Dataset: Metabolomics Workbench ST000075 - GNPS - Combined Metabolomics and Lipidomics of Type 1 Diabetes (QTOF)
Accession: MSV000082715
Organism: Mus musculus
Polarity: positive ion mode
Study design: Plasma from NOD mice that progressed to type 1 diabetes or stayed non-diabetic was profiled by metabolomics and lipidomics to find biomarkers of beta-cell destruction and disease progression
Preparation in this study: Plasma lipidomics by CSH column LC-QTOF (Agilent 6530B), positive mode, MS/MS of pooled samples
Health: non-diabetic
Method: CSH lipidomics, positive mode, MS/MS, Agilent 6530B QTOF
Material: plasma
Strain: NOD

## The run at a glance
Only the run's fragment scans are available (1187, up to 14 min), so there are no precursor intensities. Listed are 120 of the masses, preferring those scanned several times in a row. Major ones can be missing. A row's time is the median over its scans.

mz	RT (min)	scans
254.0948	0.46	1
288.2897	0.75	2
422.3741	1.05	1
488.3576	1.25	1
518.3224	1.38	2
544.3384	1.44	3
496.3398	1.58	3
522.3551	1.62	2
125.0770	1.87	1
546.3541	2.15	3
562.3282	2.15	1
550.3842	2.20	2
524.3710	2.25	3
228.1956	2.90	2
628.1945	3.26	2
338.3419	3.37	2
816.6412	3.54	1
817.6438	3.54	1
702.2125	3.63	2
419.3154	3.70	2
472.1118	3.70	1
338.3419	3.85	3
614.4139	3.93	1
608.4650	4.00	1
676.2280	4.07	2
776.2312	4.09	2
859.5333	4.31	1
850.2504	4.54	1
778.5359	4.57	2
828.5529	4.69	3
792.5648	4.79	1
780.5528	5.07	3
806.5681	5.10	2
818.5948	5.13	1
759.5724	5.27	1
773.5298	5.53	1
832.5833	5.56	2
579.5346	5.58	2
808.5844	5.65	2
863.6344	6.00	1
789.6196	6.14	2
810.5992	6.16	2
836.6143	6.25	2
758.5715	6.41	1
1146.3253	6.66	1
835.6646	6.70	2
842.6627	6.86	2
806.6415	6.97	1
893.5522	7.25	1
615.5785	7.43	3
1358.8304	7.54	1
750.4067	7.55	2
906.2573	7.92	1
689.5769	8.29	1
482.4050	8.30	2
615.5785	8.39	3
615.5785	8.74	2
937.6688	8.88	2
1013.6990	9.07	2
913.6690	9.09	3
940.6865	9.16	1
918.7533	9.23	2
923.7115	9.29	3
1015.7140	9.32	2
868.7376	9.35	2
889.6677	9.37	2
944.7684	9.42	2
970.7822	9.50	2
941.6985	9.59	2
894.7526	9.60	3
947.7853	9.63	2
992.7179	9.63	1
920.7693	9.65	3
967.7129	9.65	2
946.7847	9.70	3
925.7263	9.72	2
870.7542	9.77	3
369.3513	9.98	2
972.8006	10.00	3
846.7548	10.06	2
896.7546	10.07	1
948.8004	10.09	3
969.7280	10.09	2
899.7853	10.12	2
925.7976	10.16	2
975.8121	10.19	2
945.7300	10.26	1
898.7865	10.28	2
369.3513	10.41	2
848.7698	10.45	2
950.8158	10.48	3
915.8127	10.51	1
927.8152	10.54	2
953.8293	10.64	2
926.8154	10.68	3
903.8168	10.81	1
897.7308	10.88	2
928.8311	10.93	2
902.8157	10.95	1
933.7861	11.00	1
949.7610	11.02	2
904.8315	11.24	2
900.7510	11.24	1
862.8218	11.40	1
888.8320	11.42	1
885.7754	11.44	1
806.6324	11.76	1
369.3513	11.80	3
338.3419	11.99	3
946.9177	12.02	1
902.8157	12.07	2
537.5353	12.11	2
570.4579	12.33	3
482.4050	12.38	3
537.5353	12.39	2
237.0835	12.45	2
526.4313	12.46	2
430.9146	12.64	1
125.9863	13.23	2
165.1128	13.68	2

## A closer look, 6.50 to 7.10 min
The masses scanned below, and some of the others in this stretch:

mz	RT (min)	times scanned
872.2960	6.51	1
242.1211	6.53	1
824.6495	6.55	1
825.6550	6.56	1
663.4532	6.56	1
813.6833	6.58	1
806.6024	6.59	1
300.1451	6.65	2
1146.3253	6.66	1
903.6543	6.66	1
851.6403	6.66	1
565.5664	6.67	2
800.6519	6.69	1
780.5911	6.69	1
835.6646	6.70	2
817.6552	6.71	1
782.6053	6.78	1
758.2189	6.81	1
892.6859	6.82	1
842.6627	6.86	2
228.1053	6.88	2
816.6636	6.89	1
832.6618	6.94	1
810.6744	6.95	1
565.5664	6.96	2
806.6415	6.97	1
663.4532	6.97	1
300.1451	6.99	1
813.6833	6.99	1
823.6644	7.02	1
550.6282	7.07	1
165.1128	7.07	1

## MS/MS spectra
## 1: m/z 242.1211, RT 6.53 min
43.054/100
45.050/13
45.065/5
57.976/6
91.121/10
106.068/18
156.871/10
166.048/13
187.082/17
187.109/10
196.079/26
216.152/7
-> Tentative composition C12H20NO2S+.
Candidates for C12H19NO2S [M+H]+, with the chance of each:
  CCSc1cc(OC)c(CCN)cc1OC (13%)
  CCCCCC(=O)OCCc1scnc1C (4%)
  none of these (83%)
Annotated peaks:
  43.054 C3H7+
  106.068 C4H12NS+
  196.079 C10H14NOS+ (loss of C2H6O)

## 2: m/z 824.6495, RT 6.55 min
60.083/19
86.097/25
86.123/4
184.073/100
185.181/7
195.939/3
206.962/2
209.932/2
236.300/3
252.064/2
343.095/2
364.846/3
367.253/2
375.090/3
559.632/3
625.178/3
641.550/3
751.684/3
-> ether phosphatidylcholine; PC O-40:4; C48H90NO7P; [M+H]+. Sum composition; the individual chains are not resolved.
Annotated peaks:
  184.073 C5H15NO4P+

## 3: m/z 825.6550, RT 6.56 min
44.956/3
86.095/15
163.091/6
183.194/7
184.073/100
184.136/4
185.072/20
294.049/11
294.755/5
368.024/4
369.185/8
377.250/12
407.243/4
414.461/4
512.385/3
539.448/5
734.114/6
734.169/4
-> A weak lead: PC O-40:4, C48H90NO7P, [M+H]+. The selected precursor is its M+1 isotope peak.

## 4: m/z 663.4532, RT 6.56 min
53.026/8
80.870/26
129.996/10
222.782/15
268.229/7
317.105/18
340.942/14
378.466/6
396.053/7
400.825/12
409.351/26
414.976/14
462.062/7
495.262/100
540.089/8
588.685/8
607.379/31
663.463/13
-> Tentative composition C42H64O4P+. This scan alone may not settle the call. Much of the strong signal is not assigned to this ion.

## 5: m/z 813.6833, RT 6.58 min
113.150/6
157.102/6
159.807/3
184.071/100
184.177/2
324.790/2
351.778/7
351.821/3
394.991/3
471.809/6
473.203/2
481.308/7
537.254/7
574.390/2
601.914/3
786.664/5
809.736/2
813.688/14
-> Tentative composition C47H94N2O6P+. Much of the strong signal is not assigned to this ion.

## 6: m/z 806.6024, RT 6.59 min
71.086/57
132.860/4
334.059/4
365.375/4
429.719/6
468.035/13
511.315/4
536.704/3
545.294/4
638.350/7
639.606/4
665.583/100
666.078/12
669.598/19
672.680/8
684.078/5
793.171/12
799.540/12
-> Mass differences fit C2H8NO4P to 665.583. Small ions: 71.086 C5H11+.

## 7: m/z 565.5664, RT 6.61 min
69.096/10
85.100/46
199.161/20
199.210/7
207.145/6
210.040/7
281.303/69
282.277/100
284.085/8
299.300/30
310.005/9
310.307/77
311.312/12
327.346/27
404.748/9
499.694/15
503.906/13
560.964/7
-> Tentative composition C36H73N2O2+. Much of the strong signal is not assigned to this ion.

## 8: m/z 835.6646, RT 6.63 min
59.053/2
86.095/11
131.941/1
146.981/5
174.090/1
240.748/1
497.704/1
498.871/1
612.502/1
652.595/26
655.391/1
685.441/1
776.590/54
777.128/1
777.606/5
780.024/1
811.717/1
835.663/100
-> A weak lead: SM 42:2;O2, C47H93N2O6P, [M+Na]+. Another ion of the same compound would help confirm this.
Annotated peaks:
  146.981 C2H5NaO4P+
  776.590 C44H84NNaO6P+ (loss of C3H9N)
  835.663 precursor

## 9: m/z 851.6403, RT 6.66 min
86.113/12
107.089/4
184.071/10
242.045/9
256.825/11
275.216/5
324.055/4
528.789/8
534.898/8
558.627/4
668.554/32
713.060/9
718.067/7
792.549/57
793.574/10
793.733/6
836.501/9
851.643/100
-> Appears at about the same time as scan 8, and the two masses fit one molecule, C47H93N2O6P, as [M+Na]+ there and [M+K]+ here. So this ion is probably C47H93KN2O6P+.

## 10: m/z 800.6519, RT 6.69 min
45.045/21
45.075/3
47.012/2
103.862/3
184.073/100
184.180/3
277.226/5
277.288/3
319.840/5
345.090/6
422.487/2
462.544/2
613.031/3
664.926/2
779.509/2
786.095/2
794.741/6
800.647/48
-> Level 3: PC O-38:2 | C46H90NO7P | [M+H]+.
Annotated peaks:
  184.073 C5H15NO4P+
  800.647 precursor

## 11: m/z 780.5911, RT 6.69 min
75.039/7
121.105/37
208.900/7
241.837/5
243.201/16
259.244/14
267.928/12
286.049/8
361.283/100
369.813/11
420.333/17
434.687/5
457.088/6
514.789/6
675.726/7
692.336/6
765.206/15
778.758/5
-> Tentative composition C45H83NO7P+.

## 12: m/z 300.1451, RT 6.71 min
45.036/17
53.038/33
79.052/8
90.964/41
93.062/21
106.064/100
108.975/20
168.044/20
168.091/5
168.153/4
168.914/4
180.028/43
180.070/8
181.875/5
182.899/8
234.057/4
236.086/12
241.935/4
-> Small ions: 106.064 C7H8N+, 53.038 C4H5+.

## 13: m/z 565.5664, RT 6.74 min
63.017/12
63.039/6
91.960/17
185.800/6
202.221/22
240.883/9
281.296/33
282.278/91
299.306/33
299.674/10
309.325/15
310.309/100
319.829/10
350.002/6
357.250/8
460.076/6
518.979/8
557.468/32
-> Tentative composition C36H73N2O2+. This scan alone may not settle the call.
Candidates for C36H72N2O2 [M+H]+, with the chance of each:
  N-[2-(hexadecanoylamino)ethyl]octadecanamide, CCCCCCCCCCCCCCCCCC(=O)NCCNC(=O)CCCCCCCCCCCCCCC (11%)
  N-[4-(hexadecanoylamino)butyl]hexadecanamide, CCCCCCCCCCCCCCCC(=O)NCCCCNC(=O)CCCCCCCCCCCCCCC (6%)
  none of these (83%)
Annotated peaks:
  282.278 C18H36NO+
  299.306 C18H39N2O+
  309.325 C20H41N2+
  310.309 C20H40NO+

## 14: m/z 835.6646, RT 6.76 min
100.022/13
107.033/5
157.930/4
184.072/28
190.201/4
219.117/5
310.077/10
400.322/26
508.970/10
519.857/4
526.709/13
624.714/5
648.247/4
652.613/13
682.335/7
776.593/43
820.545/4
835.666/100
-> Tentative composition C47H93N2NaO6P+. Likely class: Sphingolipids.
Annotated peaks:
  219.117 C17H15+
  400.322 C26H42NO2+
  776.593 C44H84NNaO6P+ (loss of C3H9N)
  835.666 precursor

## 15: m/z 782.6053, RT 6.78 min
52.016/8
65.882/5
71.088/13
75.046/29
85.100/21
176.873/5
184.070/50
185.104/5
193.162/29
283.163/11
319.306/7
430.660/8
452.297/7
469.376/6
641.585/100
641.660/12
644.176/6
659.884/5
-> Tentative composition C45H85NO7P+.

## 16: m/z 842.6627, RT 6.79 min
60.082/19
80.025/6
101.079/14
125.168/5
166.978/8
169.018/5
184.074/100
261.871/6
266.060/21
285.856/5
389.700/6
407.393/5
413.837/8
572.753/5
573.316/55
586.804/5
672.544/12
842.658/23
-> Fragments are those of a phosphatidylcholine. Mass fits PC 40:2, C48H92NO8P, as [M+H]+.

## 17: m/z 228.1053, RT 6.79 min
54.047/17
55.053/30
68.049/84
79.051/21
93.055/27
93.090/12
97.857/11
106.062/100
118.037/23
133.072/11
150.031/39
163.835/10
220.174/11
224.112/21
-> Tentative composition C11H18NO2S+. This spectrum alone may not be enough to confirm it. Much of the strong signal is not assigned to this ion.

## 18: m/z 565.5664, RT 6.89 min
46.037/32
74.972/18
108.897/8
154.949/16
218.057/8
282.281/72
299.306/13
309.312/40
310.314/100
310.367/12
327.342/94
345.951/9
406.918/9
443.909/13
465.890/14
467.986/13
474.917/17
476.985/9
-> Tentative composition C36H73N2O2+. Much of the strong signal is not assigned to this ion.

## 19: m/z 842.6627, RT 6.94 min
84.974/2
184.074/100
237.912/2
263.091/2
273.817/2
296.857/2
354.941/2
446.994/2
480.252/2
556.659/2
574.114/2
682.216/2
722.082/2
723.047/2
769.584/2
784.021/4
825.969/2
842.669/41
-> phosphatidylcholine; PC 40:2; C48H92NO8P; [M+H]+.
Annotated peaks:
  184.074 C5H15NO4P+
  842.669 precursor

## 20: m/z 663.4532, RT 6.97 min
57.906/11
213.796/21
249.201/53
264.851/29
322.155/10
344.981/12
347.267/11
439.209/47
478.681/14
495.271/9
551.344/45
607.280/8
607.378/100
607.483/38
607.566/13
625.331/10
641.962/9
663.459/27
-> Tentative composition C42H64O4P+. This spectrum alone may not be enough to confirm it. Much of the strong signal is not assigned to this ion.

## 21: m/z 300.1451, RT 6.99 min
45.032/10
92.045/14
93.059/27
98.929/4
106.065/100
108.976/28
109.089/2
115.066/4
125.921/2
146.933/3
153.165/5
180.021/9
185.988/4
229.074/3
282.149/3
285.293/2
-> Small ions: 106.065 C7H8N+.

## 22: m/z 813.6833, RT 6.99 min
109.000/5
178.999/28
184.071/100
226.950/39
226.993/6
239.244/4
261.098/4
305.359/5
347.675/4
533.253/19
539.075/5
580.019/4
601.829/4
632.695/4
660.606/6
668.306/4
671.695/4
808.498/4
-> Tentative composition C47H94N2O6P+.

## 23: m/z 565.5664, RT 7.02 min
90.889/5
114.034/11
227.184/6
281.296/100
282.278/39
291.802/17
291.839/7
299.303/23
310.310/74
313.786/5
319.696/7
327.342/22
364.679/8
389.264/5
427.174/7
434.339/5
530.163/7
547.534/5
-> Likely formula C36H72N2O2 ([M+H]+, ion C36H73N2O2+).
Candidates for C36H72N2O2 [M+H]+, with the chance of each:
  N-[2-(hexadecanoylamino)ethyl]octadecanamide, CCCCCCCCCCCCCCCCCC(=O)NCCNC(=O)CCCCCCCCCCCCCCC (38%)
  N-[4-(hexadecanoylamino)butyl]hexadecanamide, CCCCCCCCCCCCCCCC(=O)NCCCCNC(=O)CCCCCCCCCCCCCCC (16%)
  none of these (46%)
Annotated peaks:
  281.296 C18H37N2+
  282.278 C18H36NO+
  310.310 C20H40NO+

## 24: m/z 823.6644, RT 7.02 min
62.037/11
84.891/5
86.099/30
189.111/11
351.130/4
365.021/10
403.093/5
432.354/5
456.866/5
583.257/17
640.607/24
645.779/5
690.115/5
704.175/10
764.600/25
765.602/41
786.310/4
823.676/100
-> Tentative composition C46H93N2NaO6P+.

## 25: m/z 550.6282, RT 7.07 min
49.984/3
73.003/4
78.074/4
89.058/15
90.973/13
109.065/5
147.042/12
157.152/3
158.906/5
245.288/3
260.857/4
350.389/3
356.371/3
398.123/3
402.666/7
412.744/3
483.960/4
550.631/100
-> Tentative composition C38H80N+.

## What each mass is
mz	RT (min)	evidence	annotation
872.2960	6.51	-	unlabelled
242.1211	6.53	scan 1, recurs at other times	tentatively C12H20NO2S+ (perhaps background, or a peak's tail)
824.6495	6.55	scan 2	PC O-40:4, C48H90NO7P [M+H]+
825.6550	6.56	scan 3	perhaps an isotope peak of C48H91NO7P+
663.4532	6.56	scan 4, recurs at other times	tentatively C42H64O4P+ (the spectrum may be mixed) (perhaps background, or a peak's tail)
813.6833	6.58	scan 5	tentatively C47H94N2O6P+ (the spectrum may be mixed)
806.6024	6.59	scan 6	unlabelled
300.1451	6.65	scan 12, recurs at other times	unlabelled (perhaps background, or a peak's tail)
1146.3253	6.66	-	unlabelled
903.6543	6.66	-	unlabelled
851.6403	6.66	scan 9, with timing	probably [M+K]+ of the molecule that gives 835.6646 (tentatively SM 42:2;O2)
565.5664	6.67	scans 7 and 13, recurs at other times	tentatively C36H73N2O2+ (the spectrum may be mixed) (perhaps background, or a peak's tail)
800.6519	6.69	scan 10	PC O-38:2, C46H90NO7P [M+H]+
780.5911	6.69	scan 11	tentatively C45H83NO7P+
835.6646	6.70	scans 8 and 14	tentatively SM 42:2;O2, C47H93N2O6P [M+Na]+
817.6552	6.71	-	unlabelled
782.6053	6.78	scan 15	tentatively C45H85NO7P+
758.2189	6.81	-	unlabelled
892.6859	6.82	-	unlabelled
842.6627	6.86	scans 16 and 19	PC 40:2, C48H92NO8P [M+H]+
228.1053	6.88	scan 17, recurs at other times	tentatively C11H18NO2S+ (the spectrum may be mixed) (perhaps background, or a peak's tail)
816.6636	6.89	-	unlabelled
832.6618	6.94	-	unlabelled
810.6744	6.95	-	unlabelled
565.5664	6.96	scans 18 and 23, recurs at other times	probably C36H72N2O2 [M+H]+ (perhaps background, or a peak's tail)
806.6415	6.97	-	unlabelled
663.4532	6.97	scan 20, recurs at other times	tentatively C42H64O4P+ (the spectrum may be mixed) (perhaps background, or a peak's tail)
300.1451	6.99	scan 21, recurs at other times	unlabelled (perhaps background, or a peak's tail)
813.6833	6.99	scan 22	tentatively C47H94N2O6P+
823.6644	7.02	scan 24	tentatively C46H93N2NaO6P+
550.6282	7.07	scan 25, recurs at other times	tentatively C38H80N+ (perhaps background, or a peak's tail)
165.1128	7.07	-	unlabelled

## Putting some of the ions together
- At 6.70 min, 2 masses probably come from one molecule, tentatively SM 42:2;O2 (C47H93N2O6P): 835.6646 [M+Na]+ and 851.6403 [M+K]+.